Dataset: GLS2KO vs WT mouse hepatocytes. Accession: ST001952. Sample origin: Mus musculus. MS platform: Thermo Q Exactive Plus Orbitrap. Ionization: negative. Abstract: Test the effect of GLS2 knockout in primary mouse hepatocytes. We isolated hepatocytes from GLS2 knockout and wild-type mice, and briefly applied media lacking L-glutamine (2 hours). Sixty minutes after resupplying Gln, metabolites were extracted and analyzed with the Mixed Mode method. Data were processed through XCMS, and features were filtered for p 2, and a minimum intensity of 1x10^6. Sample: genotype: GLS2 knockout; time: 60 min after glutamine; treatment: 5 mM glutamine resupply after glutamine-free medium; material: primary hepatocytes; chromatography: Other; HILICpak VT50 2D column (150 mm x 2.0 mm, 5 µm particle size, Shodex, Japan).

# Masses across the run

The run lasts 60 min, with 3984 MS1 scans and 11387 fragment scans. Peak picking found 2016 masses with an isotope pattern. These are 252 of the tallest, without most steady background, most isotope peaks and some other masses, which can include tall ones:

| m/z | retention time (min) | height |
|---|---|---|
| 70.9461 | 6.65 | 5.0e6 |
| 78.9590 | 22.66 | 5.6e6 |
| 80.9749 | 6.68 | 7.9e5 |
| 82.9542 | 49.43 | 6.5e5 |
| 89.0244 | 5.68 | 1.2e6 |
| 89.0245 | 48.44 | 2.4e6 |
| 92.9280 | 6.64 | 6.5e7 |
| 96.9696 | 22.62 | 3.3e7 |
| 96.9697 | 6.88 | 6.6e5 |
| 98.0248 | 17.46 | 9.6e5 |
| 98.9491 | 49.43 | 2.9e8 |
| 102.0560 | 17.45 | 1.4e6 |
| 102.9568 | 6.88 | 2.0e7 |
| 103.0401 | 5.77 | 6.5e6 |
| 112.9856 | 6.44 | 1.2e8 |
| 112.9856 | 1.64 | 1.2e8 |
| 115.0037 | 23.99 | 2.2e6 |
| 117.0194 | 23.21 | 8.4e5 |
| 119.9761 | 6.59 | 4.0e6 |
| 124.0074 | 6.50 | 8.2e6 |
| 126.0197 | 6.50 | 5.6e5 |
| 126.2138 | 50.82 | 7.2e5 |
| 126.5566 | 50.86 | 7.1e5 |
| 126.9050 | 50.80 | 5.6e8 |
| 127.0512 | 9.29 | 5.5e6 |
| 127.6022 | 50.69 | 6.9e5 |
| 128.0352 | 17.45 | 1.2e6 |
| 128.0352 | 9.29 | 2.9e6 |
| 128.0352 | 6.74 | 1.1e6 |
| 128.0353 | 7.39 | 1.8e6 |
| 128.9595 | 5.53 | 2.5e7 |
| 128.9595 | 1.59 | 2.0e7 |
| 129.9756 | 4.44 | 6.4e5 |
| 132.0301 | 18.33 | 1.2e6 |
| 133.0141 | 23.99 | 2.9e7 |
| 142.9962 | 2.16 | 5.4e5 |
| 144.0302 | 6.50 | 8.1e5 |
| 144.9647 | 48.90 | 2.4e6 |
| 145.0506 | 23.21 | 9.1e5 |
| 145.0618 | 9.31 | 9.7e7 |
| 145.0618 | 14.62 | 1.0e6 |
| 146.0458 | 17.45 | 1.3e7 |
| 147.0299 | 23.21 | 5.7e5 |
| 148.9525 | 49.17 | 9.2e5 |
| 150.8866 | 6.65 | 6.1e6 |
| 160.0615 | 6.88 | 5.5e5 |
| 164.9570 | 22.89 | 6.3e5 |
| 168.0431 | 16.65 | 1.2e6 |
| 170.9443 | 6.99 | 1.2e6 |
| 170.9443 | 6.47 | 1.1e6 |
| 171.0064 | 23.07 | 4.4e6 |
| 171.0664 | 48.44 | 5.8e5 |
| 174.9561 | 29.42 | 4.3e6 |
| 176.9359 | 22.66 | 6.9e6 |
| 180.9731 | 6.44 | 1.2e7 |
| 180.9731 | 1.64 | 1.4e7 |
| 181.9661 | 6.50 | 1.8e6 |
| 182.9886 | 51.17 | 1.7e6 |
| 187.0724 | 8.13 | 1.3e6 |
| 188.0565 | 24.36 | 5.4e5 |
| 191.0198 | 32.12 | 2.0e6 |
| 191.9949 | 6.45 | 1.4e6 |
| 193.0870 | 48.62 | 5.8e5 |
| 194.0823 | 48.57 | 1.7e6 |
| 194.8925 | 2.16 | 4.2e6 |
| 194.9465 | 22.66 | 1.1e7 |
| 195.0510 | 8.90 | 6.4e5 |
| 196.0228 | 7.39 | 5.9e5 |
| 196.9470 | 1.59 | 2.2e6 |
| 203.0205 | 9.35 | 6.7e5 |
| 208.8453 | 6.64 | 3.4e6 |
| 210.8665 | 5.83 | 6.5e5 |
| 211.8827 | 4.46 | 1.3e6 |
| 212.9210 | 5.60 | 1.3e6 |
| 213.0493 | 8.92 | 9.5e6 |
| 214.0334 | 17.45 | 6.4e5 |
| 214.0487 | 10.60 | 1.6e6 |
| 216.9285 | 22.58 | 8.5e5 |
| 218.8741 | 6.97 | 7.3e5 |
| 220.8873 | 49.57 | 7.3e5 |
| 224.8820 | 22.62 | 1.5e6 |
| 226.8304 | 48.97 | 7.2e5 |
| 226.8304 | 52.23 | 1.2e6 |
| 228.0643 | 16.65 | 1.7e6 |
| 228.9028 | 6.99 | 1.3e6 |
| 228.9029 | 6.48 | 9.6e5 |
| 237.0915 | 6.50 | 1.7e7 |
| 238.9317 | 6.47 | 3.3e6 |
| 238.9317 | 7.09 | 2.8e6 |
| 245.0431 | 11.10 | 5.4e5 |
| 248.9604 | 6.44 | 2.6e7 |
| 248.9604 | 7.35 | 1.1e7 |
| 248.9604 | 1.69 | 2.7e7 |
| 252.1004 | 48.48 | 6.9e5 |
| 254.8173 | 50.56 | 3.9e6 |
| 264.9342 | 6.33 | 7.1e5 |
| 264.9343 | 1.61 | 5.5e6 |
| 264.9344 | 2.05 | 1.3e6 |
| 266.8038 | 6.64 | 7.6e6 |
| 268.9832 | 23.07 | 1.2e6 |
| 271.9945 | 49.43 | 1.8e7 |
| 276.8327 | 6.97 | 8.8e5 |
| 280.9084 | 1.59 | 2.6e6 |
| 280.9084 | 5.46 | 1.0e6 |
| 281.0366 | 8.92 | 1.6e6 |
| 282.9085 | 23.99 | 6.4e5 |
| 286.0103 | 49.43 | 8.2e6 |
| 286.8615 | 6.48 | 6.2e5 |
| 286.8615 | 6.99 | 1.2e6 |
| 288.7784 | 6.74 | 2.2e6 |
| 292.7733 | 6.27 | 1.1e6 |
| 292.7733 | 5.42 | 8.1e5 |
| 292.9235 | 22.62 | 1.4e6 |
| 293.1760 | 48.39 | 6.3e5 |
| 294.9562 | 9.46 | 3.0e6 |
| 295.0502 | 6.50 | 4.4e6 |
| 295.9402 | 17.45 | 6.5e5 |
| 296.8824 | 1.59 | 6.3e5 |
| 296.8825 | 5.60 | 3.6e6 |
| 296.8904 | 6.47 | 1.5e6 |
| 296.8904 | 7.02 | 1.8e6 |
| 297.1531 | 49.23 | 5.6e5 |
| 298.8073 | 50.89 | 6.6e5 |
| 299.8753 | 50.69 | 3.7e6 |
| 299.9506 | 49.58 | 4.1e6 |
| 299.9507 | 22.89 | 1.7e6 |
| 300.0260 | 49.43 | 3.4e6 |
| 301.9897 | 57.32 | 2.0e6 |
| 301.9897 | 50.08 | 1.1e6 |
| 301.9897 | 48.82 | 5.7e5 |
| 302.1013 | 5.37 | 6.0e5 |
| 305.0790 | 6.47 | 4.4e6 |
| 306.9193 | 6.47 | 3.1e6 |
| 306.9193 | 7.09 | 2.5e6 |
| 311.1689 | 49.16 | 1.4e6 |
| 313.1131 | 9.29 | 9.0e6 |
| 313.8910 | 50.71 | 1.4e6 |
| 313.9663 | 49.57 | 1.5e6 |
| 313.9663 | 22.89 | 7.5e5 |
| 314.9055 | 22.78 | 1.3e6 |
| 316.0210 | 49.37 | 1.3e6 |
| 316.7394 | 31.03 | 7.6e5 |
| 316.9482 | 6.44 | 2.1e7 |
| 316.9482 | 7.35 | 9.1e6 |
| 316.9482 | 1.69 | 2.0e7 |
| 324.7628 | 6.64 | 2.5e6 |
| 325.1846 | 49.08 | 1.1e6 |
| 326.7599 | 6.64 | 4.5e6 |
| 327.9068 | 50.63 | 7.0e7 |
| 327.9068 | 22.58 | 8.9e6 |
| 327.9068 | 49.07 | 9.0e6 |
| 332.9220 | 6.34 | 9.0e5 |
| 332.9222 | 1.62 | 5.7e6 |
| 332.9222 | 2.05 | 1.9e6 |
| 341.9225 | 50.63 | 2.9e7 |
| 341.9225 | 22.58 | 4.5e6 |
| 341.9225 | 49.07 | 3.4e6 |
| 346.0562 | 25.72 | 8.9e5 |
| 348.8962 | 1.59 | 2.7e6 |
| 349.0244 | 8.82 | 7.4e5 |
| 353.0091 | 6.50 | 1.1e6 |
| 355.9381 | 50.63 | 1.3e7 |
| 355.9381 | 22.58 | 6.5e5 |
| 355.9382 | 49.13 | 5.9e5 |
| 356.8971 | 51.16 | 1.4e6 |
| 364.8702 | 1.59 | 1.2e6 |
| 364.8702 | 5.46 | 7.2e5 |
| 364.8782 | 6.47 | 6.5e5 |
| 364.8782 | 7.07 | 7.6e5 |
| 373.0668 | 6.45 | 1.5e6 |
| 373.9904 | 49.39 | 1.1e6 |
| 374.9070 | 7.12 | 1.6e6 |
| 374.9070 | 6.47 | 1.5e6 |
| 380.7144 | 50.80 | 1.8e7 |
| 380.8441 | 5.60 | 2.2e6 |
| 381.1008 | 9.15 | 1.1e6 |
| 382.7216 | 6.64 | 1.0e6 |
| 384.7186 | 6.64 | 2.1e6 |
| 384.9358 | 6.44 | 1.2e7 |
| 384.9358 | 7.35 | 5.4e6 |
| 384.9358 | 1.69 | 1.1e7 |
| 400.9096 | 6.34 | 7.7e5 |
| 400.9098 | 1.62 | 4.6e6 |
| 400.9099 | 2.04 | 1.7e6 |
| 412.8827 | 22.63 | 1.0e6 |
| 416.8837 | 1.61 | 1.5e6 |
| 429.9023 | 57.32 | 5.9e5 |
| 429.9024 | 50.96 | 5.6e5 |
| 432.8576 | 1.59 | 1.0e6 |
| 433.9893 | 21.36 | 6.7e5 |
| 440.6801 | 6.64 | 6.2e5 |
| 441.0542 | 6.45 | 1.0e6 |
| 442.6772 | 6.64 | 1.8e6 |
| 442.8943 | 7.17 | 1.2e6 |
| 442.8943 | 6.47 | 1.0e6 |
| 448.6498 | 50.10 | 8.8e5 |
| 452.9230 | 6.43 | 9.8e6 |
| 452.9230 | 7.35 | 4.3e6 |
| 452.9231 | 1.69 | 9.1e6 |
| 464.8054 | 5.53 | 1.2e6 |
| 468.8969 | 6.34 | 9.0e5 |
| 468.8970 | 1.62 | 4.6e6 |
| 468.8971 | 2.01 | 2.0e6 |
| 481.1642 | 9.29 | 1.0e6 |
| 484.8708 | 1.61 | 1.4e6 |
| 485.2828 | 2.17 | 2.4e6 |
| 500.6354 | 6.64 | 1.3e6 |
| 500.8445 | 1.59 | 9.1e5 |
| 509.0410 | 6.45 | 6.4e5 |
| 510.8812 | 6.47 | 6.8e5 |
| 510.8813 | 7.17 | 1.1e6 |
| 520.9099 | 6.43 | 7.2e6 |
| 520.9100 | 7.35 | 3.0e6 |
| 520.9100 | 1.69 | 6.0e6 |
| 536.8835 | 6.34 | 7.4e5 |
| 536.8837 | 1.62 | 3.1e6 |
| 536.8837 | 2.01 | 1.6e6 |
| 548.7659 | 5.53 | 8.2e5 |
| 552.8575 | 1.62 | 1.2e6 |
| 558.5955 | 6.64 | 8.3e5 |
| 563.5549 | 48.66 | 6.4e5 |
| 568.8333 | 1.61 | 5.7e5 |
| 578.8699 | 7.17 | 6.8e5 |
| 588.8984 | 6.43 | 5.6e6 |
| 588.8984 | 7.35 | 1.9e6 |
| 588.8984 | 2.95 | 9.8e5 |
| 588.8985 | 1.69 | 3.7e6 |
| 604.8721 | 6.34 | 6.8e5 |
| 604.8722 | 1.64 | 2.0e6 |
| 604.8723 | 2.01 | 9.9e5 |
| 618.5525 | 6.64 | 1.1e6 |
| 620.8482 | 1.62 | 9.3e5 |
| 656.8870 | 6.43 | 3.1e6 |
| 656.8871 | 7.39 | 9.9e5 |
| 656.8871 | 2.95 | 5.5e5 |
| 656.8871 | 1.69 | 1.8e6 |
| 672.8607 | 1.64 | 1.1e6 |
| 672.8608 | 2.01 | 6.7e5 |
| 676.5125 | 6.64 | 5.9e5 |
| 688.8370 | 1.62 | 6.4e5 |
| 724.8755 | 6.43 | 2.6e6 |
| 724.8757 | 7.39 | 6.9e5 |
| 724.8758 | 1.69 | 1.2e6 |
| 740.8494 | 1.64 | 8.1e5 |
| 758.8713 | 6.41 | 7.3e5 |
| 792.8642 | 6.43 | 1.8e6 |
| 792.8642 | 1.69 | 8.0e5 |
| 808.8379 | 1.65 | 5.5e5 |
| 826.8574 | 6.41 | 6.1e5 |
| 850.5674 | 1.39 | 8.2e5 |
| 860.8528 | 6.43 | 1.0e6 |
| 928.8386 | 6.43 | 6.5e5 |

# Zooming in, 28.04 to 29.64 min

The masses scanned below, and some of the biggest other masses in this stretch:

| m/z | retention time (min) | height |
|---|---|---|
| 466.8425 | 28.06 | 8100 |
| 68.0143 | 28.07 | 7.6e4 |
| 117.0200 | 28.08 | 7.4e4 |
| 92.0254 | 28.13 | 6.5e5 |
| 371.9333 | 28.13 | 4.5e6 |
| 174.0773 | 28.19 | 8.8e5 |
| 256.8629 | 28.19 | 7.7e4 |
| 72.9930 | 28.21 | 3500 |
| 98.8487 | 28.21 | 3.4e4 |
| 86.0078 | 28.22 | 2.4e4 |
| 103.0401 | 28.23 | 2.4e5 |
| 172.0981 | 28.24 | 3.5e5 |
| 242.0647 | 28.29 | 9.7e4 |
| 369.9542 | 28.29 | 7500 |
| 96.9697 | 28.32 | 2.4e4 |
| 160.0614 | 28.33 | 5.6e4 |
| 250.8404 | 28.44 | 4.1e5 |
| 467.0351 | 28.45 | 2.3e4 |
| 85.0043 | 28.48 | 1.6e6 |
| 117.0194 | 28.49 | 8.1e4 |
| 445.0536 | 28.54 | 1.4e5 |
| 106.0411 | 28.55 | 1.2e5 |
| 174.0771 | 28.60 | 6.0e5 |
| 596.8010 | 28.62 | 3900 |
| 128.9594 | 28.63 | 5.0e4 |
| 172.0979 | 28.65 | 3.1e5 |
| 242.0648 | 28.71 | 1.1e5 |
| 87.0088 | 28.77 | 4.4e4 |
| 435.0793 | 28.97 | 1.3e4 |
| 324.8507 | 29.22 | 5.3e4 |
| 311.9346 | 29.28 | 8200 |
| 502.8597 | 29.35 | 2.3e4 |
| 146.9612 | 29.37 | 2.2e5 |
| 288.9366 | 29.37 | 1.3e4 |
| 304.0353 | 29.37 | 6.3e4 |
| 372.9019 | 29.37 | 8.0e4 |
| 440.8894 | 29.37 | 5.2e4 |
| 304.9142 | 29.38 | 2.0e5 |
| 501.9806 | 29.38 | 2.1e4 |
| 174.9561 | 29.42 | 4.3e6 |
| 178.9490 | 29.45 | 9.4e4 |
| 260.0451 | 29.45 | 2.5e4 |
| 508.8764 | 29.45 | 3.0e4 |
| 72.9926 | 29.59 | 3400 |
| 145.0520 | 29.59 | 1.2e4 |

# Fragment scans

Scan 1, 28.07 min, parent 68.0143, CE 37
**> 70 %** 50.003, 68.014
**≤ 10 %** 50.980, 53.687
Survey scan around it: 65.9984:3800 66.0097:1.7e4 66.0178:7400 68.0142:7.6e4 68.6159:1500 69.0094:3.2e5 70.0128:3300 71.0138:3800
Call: Ion C3H2NO-, likely [M-H]- of C3H3NO; structure open. (p = 0.92).
Peak formulas, by exact mass:
  50.003 C3N-
  68.014 C3H2NO- (precursor)

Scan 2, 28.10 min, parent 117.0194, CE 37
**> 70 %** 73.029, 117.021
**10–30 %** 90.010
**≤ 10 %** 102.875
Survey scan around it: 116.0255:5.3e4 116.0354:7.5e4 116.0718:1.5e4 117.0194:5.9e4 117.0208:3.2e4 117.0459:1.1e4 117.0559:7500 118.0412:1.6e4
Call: Ion C4H5O4-, likely [M-H]- of C4H6O4; structure open. (p = 0.97).
Structure candidates for C4H6O4 [M-H]-, most likely first:
  0.40 Succinic acid, O=C(O)CCC(=O)O
  0.06 CC(O)C(=O)C(=O)O
  0.05 Methylmalonic acid, CC(C(=O)O)C(=O)O
  0.49 other
Peak formulas, by exact mass:
  73.029 C3H5O2-
  117.021 C4H5O4- (precursor)

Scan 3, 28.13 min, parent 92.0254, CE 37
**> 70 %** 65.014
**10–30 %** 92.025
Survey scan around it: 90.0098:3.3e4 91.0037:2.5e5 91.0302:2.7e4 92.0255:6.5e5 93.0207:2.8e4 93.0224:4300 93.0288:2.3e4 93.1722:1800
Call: Ion C4H2N3-, likely [M-H]- of C4H3N3; structure open. (p = 0.93).
Structure candidates for C4H3N3 [M-H]-, most likely first:
  0.40 2-(aminomethylidene)propanedinitrile, N#CC(C#N)=CN
  0.08 1H-pyrazole-3-carbonitrile, N#Cc1cc[nH]n1
  0.05 1H-pyrazole-4-carbonitrile, N#Cc1cn[nH]c1
  0.47 other
Peak formulas, by exact mass:
  65.014 C3HN2-
  92.025 C4H2N3- (precursor)

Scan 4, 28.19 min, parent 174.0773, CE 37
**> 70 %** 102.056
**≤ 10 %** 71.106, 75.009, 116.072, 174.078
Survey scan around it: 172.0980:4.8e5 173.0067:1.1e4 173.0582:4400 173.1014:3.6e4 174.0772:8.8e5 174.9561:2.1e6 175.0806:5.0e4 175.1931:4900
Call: Ion C7H12NO4-, likely [M-H]- of C7H13NO4; structure open. (p = 0.98). Class: Carboxylic acids and derivatives.
Peak formulas, by exact mass:
  75.009 C2H3O3-
  102.056 C4H8NO2-
  174.078 C7H12NO4- (precursor)

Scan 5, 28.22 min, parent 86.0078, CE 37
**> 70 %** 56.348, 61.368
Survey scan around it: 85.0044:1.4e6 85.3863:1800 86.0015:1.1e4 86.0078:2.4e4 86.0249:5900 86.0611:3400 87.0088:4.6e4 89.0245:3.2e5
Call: Tentative composition C2HN2O2-. What was isolated is the M+1 isotope of that ion.

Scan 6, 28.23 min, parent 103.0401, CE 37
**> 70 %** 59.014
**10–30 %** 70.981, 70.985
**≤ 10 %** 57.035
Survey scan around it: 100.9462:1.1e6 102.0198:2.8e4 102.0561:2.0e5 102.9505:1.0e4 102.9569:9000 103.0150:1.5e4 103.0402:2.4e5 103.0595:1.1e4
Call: Composition C4H7O3-; not identified further. (p = 1.00).
Peak formulas, by exact mass:
  57.035 C3H5O-
  59.014 C2H3O2-

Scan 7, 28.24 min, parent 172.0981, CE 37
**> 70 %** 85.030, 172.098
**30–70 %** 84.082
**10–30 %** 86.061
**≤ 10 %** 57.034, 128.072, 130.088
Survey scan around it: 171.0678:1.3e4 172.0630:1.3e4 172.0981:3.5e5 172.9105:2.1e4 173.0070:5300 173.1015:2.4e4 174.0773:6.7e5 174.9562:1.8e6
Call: Composition C8H14NO3-; not identified further. (p = 1.00).
Peak formulas, by exact mass:
  57.034 C3H5O-
  84.082 C5H10N-
  85.030 C4H5O2-
  86.061 C4H8NO-
  128.072 C6H10NO2-
  130.088 C6H12NO2-
  172.098 C8H14NO3- (precursor)

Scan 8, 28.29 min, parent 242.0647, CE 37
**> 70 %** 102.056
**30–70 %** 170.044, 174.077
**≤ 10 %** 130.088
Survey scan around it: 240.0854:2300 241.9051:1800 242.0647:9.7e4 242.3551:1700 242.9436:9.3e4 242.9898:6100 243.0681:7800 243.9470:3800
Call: Ion C8H13NNaO6-, likely [M-H+HCOONa]- of C7H13NO4; structure open. This ion alone may not settle the call. (p = 0.92).
Peak formulas, by exact mass:
  102.056 C4H8NO2-
  130.088 C6H12NO2-
  170.044 C5H9NNaO4-
  174.077 C7H12NO4-

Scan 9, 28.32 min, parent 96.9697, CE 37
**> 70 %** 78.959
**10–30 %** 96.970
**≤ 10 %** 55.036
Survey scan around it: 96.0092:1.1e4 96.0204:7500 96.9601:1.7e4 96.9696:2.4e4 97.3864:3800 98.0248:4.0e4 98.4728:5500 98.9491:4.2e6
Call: Composition H2O4P-; not identified further. May be an in-source fragment. (p = 0.95).
Peak formulas, by exact mass:
  78.959 O3P-
  96.970 H2O4P- (precursor)

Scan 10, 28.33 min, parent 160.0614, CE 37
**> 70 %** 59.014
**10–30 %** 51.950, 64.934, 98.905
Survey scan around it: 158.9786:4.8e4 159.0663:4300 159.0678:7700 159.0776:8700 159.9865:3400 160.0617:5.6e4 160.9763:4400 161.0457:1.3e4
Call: Composition C6H10NO4-; not identified further. (p = 0.97).
Peak formulas, by exact mass:
  59.014 C2H3O2-

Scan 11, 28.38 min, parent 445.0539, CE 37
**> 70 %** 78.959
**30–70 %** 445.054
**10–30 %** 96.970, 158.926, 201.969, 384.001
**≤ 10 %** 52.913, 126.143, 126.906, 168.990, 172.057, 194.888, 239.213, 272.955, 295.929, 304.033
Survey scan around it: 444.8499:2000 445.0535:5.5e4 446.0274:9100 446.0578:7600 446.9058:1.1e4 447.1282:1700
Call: Cdp-ethanolamine, C11H20N4O11P2, [M-H]-, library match (level 2). SMILES NCCOP(=O)(O)OP(=O)(O)OCC1OC(n2ccc(N)nc2=O)C(O)C1O.
Peak formulas, by exact mass:
  78.959 O3P- metaphosphate
  96.970 H2O4P- dihydrogen phosphate
  201.969 C2H6NO6P2-
  384.001 C9H12N3O10P2- (*P(=O)(O)OP(=O)(O)OCC1OC(n2ccc(N)nc2=O)C(O)C1O)
  445.054 C11H19N4O11P2- (precursor)

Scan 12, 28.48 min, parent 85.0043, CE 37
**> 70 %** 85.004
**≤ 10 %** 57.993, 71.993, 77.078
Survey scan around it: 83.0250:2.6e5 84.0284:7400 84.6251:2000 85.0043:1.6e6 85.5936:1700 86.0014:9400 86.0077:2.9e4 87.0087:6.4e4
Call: Ion C2HN2O2-, likely [M-H]- of C2H2N2O2; structure open. (p = 0.93).
Structure candidates for C2H2N2O2 [M-H]-, most likely first:
  0.26 1-cyano-N-hydroxyformamide, N#CC(=O)NO
  0.74 other
Peak formulas, by exact mass:
  57.993 CNO2-
  85.004 C2HN2O2- (precursor)

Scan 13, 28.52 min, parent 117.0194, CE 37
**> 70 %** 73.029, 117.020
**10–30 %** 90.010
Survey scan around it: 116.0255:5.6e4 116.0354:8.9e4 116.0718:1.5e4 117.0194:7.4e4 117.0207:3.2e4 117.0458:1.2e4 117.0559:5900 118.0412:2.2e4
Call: Ion C4H5O4-, likely [M-H]- of C4H6O4; structure open. (p = 0.99).
Structure candidates for C4H6O4 [M-H]-, most likely first:
  0.30 Succinic acid, O=C(O)CCC(=O)O
  0.04 Methylmalonic acid, CC(C(=O)O)C(=O)O
  0.66 other
Peak formulas, by exact mass:
  73.029 C3H5O2-
  117.020 C4H5O4- (precursor)

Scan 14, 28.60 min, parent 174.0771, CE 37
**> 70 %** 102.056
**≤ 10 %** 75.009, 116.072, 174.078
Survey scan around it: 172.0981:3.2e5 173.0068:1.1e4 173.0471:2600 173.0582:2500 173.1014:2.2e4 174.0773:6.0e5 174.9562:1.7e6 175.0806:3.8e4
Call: Ion C7H12NO4-, likely [M-H]- of C7H13NO4; structure open. (p = 0.98). Class: Carboxylic acids and derivatives.
Peak formulas, by exact mass:
  75.009 C2H3O3-
  102.056 C4H8NO2-
  174.078 C7H12NO4- (precursor)

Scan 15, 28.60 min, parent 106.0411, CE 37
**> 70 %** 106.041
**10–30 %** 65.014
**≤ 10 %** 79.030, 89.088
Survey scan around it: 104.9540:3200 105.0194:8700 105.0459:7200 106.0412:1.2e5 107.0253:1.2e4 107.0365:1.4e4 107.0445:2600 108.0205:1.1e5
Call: Composition C5H4N3-; not identified further. (p = 0.99).
Peak formulas, by exact mass:
  65.014 C3HN2-
  79.030 C4H3N2-
  106.041 C5H4N3- (precursor)

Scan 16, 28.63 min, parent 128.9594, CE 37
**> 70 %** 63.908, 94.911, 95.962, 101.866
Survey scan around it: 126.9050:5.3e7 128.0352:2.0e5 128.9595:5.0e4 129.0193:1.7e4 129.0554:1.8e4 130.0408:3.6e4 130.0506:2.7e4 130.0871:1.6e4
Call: Reads as inorganic or metal-containing ion. (p = 0.65)

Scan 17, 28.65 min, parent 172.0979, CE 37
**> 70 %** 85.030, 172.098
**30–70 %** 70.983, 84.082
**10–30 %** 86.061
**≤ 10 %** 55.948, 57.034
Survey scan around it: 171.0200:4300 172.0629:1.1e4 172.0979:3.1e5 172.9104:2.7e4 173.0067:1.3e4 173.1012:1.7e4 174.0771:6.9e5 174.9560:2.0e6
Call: Ion C8H14NO3-, likely [M-H]- of C8H15NO3; structure open. (p = 0.96).
Structure candidates for C8H15NO3 [M-H]-, most likely first:
  0.32 CC(C)(C(=O)O)N1CCOCC1
  0.68 other
Peak formulas, by exact mass:
  57.034 C3H5O-
  84.082 C5H10N-
  85.030 C4H5O2-
  86.061 C4H8NO-
  172.098 C8H14NO3- (precursor)

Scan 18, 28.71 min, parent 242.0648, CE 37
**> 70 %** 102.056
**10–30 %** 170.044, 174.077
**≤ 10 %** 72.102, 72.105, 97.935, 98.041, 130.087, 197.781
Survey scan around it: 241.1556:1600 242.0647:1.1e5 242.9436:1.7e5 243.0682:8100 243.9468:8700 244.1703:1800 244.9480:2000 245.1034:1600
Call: Ion C8H13NNaO6-, likely [M-H+HCOONa]- of C7H13NO4; structure open. (p = 0.92). Class: Carboxylic acids and derivatives. This ion alone may not settle the call.
Peak formulas, by exact mass:
  102.056 C4H8NO2-
  130.087 C6H12NO2-
  170.044 C5H9NNaO4-
  174.077 C7H12NO4-

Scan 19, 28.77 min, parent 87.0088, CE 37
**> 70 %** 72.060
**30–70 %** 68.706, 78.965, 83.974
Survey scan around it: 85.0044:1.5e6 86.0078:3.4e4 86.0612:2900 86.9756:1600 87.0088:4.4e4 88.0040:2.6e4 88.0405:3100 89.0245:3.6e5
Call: Composition C3H3O3-; not identified further. Much of the strong signal is not assigned to this ion.

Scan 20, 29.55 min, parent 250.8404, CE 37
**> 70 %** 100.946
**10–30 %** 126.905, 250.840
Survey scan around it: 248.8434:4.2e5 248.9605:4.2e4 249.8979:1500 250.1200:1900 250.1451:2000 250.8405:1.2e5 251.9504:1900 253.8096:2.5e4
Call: Reads as inorganic or metal-containing ion. (p = 0.65)

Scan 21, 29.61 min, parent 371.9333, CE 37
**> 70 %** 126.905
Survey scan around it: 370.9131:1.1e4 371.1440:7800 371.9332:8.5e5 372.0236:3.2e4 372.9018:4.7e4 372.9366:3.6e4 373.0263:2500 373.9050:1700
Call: Reads as inorganic or metal-containing ion. This scan alone may not settle the call. (p = 0.78)

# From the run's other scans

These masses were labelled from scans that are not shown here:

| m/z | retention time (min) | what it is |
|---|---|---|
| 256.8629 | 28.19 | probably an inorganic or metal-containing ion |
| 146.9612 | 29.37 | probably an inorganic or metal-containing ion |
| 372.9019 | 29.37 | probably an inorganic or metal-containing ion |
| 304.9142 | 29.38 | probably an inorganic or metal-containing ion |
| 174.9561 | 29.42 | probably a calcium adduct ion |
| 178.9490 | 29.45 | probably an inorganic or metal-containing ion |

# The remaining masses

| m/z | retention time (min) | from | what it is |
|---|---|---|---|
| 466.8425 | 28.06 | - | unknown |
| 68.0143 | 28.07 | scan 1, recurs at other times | probably C3H3NO [M-H]- (perhaps background, or a peak's tail) |
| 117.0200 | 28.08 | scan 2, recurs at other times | probably C4H6O4 [M-H]- (perhaps background, or a peak's tail) |
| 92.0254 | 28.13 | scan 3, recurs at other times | probably C4H3N3 [M-H]- (perhaps background, or a peak's tail) |
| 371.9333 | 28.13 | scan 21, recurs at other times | probably an inorganic or metal-containing ion (perhaps background, or a peak's tail) |
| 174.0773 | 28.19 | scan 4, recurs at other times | probably C7H13NO4 [M-H]- (perhaps background, or a peak's tail) |
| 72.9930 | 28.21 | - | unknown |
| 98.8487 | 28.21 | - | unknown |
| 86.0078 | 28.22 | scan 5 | perhaps an isotope peak of C2HN2O2- |
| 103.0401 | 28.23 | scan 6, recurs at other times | C4H7O3- (perhaps background, or a peak's tail) |
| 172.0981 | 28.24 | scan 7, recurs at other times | C8H14NO3- (perhaps background, or a peak's tail) |
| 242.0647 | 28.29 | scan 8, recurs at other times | probably C7H13NO4 [M-H+HCOONa]- (perhaps background, or a peak's tail) |
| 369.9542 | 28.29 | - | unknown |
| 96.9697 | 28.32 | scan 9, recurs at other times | probably H2O4P- (perhaps background, or a peak's tail) |
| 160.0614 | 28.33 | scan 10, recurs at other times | C6H10NO4- (perhaps background, or a peak's tail) |
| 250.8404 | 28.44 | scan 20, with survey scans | probably an isotope peak of 248.8433 |
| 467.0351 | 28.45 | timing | probably [M+Na-2H]- of the molecule that gives 445.0536 (putatively Cdp-ethanolamine) |
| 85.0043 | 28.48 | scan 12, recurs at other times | probably C2H2N2O2 [M-H]- (perhaps background, or a peak's tail) |
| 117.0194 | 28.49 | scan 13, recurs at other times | probably C4H6O4 [M-H]- (perhaps background, or a peak's tail) |
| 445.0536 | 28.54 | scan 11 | putatively Cdp-ethanolamine, C11H20N4O11P2 [M-H]- |
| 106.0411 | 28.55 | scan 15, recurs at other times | C5H4N3- (perhaps background, or a peak's tail) |
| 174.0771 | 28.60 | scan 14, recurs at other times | probably C7H13NO4 [M-H]- (perhaps background, or a peak's tail) |
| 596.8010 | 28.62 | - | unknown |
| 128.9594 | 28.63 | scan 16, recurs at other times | probably an inorganic or metal-containing ion (perhaps background, or a peak's tail) |
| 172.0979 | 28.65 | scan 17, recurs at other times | probably C8H15NO3 [M-H]- (perhaps background, or a peak's tail) |
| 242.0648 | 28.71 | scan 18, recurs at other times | probably C7H13NO4 [M-H+HCOONa]- (perhaps background, or a peak's tail) |
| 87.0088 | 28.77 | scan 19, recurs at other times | probably C3H3O3- (the spectrum may be mixed) (perhaps background, or a peak's tail) |
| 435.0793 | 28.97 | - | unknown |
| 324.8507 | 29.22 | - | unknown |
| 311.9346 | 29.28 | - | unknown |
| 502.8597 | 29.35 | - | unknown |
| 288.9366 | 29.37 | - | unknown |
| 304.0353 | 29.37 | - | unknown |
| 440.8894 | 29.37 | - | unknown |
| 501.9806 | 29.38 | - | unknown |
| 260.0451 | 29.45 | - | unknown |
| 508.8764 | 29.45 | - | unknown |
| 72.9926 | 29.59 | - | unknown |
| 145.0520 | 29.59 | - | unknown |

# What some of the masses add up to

- At 28.54 min, 2 masses probably come from one molecule, putatively Cdp-ethanolamine (C11H20N4O11P2): 445.0536 [M-H]- and 467.0351 [M+Na-2H]-.